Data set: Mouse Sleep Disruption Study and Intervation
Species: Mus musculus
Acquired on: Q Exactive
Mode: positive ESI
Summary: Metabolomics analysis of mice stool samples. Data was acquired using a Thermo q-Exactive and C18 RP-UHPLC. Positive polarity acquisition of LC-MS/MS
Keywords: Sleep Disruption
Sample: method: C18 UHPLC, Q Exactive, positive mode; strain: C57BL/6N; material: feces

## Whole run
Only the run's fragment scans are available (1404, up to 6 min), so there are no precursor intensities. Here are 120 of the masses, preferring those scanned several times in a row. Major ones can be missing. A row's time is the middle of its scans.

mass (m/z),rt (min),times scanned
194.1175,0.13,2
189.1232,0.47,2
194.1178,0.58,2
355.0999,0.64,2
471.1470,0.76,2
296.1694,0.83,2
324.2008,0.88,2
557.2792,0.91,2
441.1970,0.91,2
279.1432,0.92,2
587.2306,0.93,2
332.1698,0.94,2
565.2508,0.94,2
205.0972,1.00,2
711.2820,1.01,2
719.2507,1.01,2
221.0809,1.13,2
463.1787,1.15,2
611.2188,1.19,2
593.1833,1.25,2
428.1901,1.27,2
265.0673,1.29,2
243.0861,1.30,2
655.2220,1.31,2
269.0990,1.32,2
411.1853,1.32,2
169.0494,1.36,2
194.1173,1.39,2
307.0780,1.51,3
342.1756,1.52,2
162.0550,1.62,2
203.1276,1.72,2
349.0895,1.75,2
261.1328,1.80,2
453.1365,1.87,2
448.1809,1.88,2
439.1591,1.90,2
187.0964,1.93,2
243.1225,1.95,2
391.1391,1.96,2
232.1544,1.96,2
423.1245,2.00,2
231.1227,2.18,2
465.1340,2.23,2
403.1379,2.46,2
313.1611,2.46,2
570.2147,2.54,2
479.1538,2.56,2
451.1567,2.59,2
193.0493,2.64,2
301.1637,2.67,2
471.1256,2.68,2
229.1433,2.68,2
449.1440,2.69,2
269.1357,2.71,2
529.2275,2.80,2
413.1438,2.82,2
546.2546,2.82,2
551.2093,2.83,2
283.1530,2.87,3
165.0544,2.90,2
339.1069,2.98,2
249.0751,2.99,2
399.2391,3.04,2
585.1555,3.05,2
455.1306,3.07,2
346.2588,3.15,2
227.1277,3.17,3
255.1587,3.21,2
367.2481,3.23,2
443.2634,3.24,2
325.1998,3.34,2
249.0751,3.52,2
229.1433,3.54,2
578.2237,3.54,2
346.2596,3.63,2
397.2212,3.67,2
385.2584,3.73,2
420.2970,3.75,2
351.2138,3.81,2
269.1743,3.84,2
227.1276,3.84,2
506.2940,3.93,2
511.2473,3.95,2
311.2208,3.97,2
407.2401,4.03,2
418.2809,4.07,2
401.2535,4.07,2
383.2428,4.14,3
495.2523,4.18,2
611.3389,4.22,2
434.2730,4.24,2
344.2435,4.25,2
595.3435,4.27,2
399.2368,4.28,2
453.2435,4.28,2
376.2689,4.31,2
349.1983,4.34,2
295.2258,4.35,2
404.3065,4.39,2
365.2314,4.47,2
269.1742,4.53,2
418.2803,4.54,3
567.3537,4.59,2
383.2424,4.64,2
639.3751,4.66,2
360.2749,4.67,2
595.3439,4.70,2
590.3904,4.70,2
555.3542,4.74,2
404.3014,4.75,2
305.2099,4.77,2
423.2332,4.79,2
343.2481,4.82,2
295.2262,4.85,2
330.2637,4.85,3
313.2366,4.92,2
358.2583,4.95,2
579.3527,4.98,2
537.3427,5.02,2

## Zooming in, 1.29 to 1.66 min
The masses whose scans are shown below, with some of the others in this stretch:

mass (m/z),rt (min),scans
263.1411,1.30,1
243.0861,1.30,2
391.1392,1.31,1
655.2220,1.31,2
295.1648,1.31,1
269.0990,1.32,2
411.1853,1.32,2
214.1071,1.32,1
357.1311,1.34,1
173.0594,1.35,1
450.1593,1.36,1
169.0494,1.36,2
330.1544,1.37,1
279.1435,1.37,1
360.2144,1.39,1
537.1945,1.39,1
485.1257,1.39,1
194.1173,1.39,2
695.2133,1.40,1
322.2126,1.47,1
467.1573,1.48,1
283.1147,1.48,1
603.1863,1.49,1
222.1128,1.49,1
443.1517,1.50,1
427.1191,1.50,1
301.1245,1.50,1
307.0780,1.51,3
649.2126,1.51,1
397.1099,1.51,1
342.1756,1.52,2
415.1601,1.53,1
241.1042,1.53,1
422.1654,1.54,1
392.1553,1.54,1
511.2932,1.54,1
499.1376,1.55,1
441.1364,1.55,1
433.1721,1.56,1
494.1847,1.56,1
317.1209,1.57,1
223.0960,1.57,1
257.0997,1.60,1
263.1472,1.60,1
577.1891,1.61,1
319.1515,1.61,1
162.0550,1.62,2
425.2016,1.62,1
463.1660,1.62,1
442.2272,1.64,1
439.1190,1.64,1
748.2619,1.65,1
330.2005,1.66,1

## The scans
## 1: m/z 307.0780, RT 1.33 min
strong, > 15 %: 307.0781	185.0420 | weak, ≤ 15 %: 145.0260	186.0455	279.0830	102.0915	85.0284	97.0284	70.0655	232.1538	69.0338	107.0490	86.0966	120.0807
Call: The ion is C13H16NaO7+.
Annotated peaks: 307.0781 precursor; 279.0830 C12H16NaO6+ loss of CO; 185.0420 C6H10NaO5+ loss of C7H6O2; 145.0260 C7H6NaO2+ loss of C6H10O5; 97.0284 C5H5O2+; 85.0284 C4H5O2+

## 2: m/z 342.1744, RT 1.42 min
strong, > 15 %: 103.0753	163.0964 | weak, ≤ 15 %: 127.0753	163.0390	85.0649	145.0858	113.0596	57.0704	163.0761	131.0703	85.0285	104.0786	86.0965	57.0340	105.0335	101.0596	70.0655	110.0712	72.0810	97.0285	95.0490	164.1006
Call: Ion C13H28NO9+, likely [M+NH4]+ of C13H24O9; structure open. Class: Fatty Acyls.
Annotated peaks: 163.0964 C7H15O4+ loss of C6H13NO5; 163.0761 C10H11O2+; 163.0390 C9H7O3+; 145.0858 C7H13O3+ loss of C6H15NO6; 131.0703 C6H11O3+; 127.0753 C7H11O2+; 113.0596 C6H9O2+; 103.0753 C5H11O2+; 85.0649 C5H9O+; 85.0285 C4H5O2+; 57.0704 C4H9+; 57.0340 C3H5O+

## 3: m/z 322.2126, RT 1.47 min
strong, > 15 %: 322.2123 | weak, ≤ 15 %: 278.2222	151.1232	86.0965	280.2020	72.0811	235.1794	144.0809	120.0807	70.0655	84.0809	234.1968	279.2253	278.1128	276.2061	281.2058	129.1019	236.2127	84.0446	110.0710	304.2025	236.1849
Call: Ion C17H28N3O3+, likely [M+H]+ of C17H27N3O3; structure open. Class: Carboxylic acids and derivatives.
Annotated peaks: 322.2123 precursor; 304.2025 C17H26N3O2+ loss of H2O; 280.2020 C15H26N3O2+ loss of C2H2O; 278.2222 C16H28N3O+ loss of CO2; 276.2061 C16H26N3O+ loss of CH2O2; 236.2127 C14H26N3+ loss of C3H2O3; 235.1794 C14H23N2O+ loss of C3H5NO2; 234.1968 C14H24N3+ loss of C3H4O3; 151.1232 C9H15N2+ loss of C8H13NO3; 144.0809 C10H10N+ loss of C7H18N2O3; 129.1019 C6H13N2O+ loss of C11H15NO2; 120.0807 C8H10N+; 110.0710 C5H8N3+; 86.0965 C5H12N+; 84.0809 C5H10N+; 84.0446 C4H6NO+; 72.0811 C4H10N+; 70.0655 C4H8N+

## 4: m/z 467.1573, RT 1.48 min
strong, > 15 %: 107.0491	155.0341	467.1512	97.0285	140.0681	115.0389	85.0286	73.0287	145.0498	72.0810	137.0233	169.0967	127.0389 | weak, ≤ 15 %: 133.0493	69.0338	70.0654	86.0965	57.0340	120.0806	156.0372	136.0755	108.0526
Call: Low-mass fragments fit 120.0806 C8H10N+, 115.0389 C5H7O3+, 97.0285 C5H5O2+, 86.0965 C5H12N+, 85.0286 C4H5O2+, 73.0287 C3H5O2+, 72.0810 C4H10N+, 70.0654 C4H8N+, 69.0338 C4H5O+, 57.0340 C3H5O+. No confident formula. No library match.

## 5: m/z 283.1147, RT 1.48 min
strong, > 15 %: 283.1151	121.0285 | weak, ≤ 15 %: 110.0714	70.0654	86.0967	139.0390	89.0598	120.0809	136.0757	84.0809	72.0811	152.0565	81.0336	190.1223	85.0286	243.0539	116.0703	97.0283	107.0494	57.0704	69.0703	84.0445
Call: Low-mass fragments fit 120.0809 C8H10N+, 116.0703 C5H10NO2+, 107.0494 C7H7O+, 89.0598 C4H9O2+, 85.0286 C4H5O2+, 84.0809 C5H10N+, 81.0336 C5H5O+, 72.0811 C4H10N+, 70.0654 C4H8N+, 69.0703 C5H9+, 57.0704 C4H9+. Possible markers: 89.0598 (polyethylene glycol unit), 70.0654 (proline immonium). No confident formula. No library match.

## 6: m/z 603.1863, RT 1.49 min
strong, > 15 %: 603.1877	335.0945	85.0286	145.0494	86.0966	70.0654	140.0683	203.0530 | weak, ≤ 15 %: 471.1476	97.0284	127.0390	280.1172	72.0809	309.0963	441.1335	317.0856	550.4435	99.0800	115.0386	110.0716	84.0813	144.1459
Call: Mass differences fit C6H10O5 to 441.1335. Low-mass fragments fit 115.0386 C5H7O3+, 86.0966 C5H12N+, 85.0286 C4H5O2+, 84.0813 C5H10N+, 72.0809 C4H10N+, 70.0654 C4H8N+. Possible markers: 86.0966 (leucine or isoleucine immonium), 84.0813 (lysine or pipecolate immonium), 70.0654 (proline immonium). No confident formula. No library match.

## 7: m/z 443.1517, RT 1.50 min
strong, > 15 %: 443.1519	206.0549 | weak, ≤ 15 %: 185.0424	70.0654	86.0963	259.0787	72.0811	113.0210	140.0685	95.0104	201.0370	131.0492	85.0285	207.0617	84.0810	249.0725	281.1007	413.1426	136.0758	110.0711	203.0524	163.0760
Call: Mass differences fit C6H10O5 to 281.1007. Low-mass fragments fit 136.0758 C8H10NO+, 110.0711 C5H8N3+, 86.0963 C5H12N+, 85.0285 C4H5O2+, 84.0810 C5H10N+, 72.0811 C4H10N+, 70.0654 C4H8N+. Possible markers: 86.0963 (leucine or isoleucine immonium), 70.0654 (proline immonium). Tentative formulas, best first: C16H23N6O9+, score 0.12. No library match.

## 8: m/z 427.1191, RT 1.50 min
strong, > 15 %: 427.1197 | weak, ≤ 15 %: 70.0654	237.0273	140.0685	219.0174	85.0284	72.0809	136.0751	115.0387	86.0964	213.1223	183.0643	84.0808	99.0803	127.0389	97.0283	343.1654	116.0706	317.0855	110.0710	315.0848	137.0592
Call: Low-mass fragments fit 116.0706 C5H10NO2+, 115.0387 C5H7O3+, 110.0710 C5H8N3+, 86.0964 C5H12N+, 85.0284 C4H5O2+, 84.0808 C5H10N+, 72.0809 C4H10N+, 70.0654 C4H8N+. Possible markers: 110.0710 (histidine immonium), 86.0964 (leucine or isoleucine immonium), 84.0808 (lysine or pipecolate immonium). No confident formula. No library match.

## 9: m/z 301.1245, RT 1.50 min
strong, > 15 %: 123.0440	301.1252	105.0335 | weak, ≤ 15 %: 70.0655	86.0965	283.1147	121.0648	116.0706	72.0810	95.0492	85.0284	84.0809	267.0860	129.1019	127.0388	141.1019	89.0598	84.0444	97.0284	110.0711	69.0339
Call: Mass differences fit H2O to 283.1147. Low-mass fragments fit 86.0965 C5H12N+, 85.0284 C4H5O2+, 72.0810 C4H10N+, 70.0655 C4H8N+. No confident formula. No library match.

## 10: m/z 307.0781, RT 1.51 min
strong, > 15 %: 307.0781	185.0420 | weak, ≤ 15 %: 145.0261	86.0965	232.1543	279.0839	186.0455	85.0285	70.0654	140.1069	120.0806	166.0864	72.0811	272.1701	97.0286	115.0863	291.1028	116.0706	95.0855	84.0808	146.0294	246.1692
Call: Mass differences fit C6H10O5 to 145.0261. Low-mass fragments fit 86.0965 C5H12N+, 85.0285 C4H5O2+, 70.0654 C4H8N+. Possible markers: 86.0965 (leucine or isoleucine immonium). No confident formula. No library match.

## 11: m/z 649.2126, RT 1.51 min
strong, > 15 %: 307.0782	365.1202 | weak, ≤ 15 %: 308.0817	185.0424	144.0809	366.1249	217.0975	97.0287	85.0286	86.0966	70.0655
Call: Low-mass fragments fit 144.0809 C10H10N+, 97.0287 C5H5O2+. No confident formula. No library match.

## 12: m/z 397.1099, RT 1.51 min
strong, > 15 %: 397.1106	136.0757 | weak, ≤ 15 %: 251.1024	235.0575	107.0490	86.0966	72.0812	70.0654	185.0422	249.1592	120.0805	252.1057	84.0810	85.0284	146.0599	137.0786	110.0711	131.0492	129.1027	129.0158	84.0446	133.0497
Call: Mass differences fit C6H10O5 to 235.0575. Low-mass fragments fit 129.1027 C6H13N2O+, 120.0805 C8H10N+, 110.0711 C5H8N3+, 86.0966 C5H12N+, 85.0284 C4H5O2+, 84.0810 C5H10N+, 84.0446 C4H6NO+, 72.0812 C4H10N+, 70.0654 C4H8N+. Possible markers: 120.0805 (phenylalanine immonium), 86.0966 (leucine or isoleucine immonium), 84.0810 (lysine or pipecolate immonium). Tentative formulas, best first: C14H17N6O8+, score 0.19. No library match.

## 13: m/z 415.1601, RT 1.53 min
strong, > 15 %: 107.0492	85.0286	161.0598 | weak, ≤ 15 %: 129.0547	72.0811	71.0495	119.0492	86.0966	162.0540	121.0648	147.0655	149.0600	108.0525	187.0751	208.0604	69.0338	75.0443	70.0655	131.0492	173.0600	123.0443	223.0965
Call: Best ion formula, uncertain: C19H27O10+.
Annotated peaks: 187.0751 C12H11O2+; 161.0598 C10H9O2+; 149.0600 C9H9O2+; 147.0655 C6H11O4+; 131.0492 C9H7O+; 129.0547 C6H9O3+; 121.0648 C8H9O+; 119.0492 C8H7O+; 107.0492 C7H7O+; 85.0286 C4H5O2+; 75.0443 C3H7O2+; 71.0495 C4H7O+; 69.0338 C4H5O+

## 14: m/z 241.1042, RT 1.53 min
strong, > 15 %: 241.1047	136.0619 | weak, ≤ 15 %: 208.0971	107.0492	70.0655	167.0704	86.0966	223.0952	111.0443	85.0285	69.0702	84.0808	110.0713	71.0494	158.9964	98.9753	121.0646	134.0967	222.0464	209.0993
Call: Low-mass fragments fit 86.0966 C5H12N+. No confident formula. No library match.

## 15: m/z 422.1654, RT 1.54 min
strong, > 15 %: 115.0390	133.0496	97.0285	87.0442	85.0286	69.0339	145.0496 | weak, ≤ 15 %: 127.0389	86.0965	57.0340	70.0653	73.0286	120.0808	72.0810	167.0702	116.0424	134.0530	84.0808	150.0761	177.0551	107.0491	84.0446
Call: The ion is C17H28NO11+. Class: Organooxygen compounds.
Annotated peaks: 177.0551 C10H9O3+; 167.0702 C9H11O3+; 150.0761 C5H12NO4+; 145.0496 C6H9O4+; 133.0496 C5H9O4+; 127.0389 C6H7O3+; 115.0390 C5H7O3+; 107.0491 C7H7O+; 97.0285 C5H5O2+; 87.0442 C4H7O2+; 85.0286 C4H5O2+; 73.0286 C3H5O2+; 69.0339 C4H5O+; 57.0340 C3H5O+

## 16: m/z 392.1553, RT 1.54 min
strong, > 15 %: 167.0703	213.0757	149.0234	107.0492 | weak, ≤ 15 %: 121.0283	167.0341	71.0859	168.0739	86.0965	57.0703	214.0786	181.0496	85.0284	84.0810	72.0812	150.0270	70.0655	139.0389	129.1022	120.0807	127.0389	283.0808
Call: Ion C16H26NO10+, likely [M+NH4]+ of C16H22O10; structure open.
Annotated peaks: 213.0757 C10H13O5+ loss of C6H13NO5; 181.0496 C9H9O4+; 167.0703 C9H11O3+; 167.0341 C8H7O4+; 149.0234 C8H5O3+; 139.0389 C7H7O3+; 121.0283 C7H5O2+; 107.0492 C7H7O+; 85.0284 C4H5O2+; 71.0859 C5H11+; 57.0703 C4H9+

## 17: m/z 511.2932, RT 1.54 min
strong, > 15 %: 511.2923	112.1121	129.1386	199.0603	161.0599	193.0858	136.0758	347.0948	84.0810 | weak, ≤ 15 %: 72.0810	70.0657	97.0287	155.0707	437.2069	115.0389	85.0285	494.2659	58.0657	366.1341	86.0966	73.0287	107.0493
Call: Mass differences fit NH3 to 494.2659. Low-mass fragments fit 155.0707 C8H11O3+, 136.0758 C8H10NO+, 129.1386 C7H17N2+, 115.0389 C5H7O3+, 112.1121 C7H14N+, 107.0493 C7H7O+, 97.0287 C5H5O2+, 86.0966 C5H12N+, 85.0285 C4H5O2+, 84.0810 C5H10N+, 73.0287 C3H5O2+, 72.0810 C4H10N+, 70.0657 C4H8N+, 58.0657 C3H8N+. Possible markers: 136.0758 (tyrosine immonium), 84.0810 (lysine or pipecolate immonium), 70.0657 (proline immonium). Tentative formulas, best first: C25H43N4O5S+, score 0.28; C28H39N4O5+, score 0.10. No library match.

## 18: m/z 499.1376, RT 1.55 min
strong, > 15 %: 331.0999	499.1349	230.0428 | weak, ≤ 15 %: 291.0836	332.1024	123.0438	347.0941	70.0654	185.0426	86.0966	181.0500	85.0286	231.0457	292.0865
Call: Low-mass fragments fit 70.0654 C4H8N+. Tentative formulas, best first: C21H27N2O10S+, score 0.10. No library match.

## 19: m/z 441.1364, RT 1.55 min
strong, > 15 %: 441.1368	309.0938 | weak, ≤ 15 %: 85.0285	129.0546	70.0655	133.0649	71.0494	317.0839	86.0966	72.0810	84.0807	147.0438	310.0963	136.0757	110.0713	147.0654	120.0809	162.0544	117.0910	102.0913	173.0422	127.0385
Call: Mass differences fit C5H8O4 to 309.0938. Low-mass fragments fit 120.0809 C8H10N+, 86.0966 C5H12N+, 85.0285 C4H5O2+, 84.0807 C5H10N+, 72.0810 C4H10N+, 71.0494 C4H7O+, 70.0655 C4H8N+. Possible markers: 86.0966 (leucine or isoleucine immonium), 84.0807 (lysine or pipecolate immonium), 70.0655 (proline immonium). No confident formula. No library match.

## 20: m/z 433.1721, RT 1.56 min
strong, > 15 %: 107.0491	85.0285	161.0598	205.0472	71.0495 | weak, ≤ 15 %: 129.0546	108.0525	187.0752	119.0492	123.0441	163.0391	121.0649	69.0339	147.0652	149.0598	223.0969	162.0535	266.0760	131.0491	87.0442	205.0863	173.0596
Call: Best ion formula, uncertain: C19H29O11+.
Annotated peaks: 223.0969 C12H15O4+; 187.0752 C12H11O2+; 163.0391 C9H7O3+; 161.0598 C10H9O2+; 149.0598 C9H9O2+; 147.0652 C6H11O4+; 129.0546 C6H9O3+; 123.0441 C7H7O2+; 121.0649 C8H9O+; 119.0492 C8H7O+; 107.0491 C7H7O+; 85.0285 C4H5O2+; 71.0495 C4H7O+; 69.0339 C4H5O+

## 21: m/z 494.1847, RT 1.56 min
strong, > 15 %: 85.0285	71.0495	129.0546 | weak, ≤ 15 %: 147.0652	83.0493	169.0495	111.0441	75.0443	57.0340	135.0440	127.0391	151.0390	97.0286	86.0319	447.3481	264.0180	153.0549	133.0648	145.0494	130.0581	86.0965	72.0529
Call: [M+NH4]+ of C20H28O13; a weak lead is COc1cc(C(=O)O)ccc1OC1OC(CO)C(O)C(O)C1OC1OC(C)C(O)C(O)C1O or something close to it.
Annotated peaks: 169.0495 C8H9O4+; 151.0390 C8H7O3+; 147.0652 C6H11O4+; 135.0440 C8H7O2+; 129.0546 C6H9O3+; 127.0391 C6H7O3+; 111.0441 C6H7O2+; 97.0286 C5H5O2+; 85.0285 C4H5O2+; 83.0493 C5H7O+; 75.0443 C3H7O2+; 71.0495 C4H7O+; 57.0340 C3H5O+

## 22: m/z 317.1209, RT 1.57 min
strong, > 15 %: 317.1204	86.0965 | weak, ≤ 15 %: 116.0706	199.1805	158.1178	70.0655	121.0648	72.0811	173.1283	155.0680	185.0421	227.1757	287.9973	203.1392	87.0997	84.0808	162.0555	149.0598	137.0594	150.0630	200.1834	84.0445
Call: Mass differences fit C6H10O5 to 155.0680. Low-mass fragments fit 158.1178 C8H16NO2+, 116.0706 C5H10NO2+, 86.0965 C5H12N+, 84.0808 C5H10N+, 72.0811 C4H10N+, 70.0655 C4H8N+. Possible markers: 86.0965 (leucine or isoleucine immonium), 70.0655 (proline immonium). No confident formula. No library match.

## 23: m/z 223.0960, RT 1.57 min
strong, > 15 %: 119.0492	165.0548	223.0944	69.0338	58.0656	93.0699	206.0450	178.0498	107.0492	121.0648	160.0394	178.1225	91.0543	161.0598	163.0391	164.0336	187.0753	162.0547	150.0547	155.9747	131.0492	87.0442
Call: Mass differences fit 2 H2O to 187.0753, C5H8O4 to 91.0543. Low-mass fragments fit 93.0699 C7H9+, 91.0543 C7H7+, 87.0442 C4H7O2+, 69.0338 C4H5O+, 58.0656 C3H8N+. Possible markers: 91.0543 (benzyl or tropylium). No confident formula. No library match.

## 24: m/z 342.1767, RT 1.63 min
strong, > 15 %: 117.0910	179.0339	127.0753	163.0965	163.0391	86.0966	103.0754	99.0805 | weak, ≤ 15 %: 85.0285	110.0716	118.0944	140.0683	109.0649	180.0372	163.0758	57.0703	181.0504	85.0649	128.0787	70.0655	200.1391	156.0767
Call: Best ion formula, uncertain: C13H28NO9+. The call may need more than this one scan.
Annotated peaks: 181.0504 C9H9O4+; 179.0339 C9H7O4+; 163.0965 C7H15O4+ loss of C6H13NO5; 163.0758 C10H11O2+; 163.0391 C9H7O3+; 127.0753 C7H11O2+; 117.0910 C6H13O2+; 109.0649 C7H9O+; 103.0754 C5H11O2+; 99.0805 C6H11O+; 85.0649 C5H9O+; 85.0285 C4H5O2+; 57.0703 C4H9+

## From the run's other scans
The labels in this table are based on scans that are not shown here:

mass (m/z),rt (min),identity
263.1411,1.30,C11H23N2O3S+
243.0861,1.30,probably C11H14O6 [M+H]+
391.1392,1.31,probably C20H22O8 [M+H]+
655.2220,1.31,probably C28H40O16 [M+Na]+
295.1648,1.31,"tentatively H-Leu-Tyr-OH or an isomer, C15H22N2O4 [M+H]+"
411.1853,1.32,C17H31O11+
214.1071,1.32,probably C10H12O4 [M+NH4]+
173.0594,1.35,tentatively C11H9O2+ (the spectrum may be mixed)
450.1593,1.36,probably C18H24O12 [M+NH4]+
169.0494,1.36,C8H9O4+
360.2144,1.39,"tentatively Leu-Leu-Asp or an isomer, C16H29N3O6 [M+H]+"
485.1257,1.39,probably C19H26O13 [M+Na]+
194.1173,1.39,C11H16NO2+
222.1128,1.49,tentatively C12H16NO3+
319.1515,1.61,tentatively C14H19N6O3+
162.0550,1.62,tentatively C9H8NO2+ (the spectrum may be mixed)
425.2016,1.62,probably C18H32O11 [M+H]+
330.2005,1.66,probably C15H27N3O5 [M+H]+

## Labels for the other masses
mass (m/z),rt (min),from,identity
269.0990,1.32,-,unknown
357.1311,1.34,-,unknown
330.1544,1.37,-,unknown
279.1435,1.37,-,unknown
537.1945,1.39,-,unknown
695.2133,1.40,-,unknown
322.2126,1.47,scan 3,probably C17H27N3O3 [M+H]+
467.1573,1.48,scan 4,unknown
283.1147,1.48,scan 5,unknown
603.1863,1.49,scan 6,unknown
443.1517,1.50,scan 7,unknown
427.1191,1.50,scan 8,unknown
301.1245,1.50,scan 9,unknown
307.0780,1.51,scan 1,C13H16NaO7+
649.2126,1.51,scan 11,unknown
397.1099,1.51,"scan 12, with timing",probably [M+Na]+ of the molecule that gives 392.1553 (C16H22O10)
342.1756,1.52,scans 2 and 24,probably C13H24O9 [M+NH4]+
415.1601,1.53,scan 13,tentatively C19H27O10+
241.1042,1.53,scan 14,unknown
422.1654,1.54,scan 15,C17H28NO11+
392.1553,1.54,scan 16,probably C16H22O10 [M+NH4]+
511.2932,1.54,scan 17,unknown
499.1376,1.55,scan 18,unknown
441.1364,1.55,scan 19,unknown
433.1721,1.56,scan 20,tentatively C19H29O11+
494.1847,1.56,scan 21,"tentatively COc1cc(C(=O)O)ccc1OC1OC(CO)C(O)C(O)C1OC1OC(C)C(O)C(O)C1O or an isomer, C20H28O13 [M+NH4]+"
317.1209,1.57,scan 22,unknown
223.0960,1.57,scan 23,unknown
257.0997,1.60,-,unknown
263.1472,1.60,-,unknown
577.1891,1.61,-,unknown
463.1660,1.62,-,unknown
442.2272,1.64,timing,probably [M+NH4]+ of the molecule that gives 425.2016 (C18H32O11)
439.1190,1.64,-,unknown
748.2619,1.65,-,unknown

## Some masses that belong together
- At 1.54 min, 2 masses probably come from one molecule, C16H22O10: 392.1553 [M+NH4]+ and 397.1099 [M+Na]+.
- At 1.62 min, 2 masses probably come from one molecule, C18H32O11: 425.2016 [M+H]+ and 442.2272 [M+NH4]+.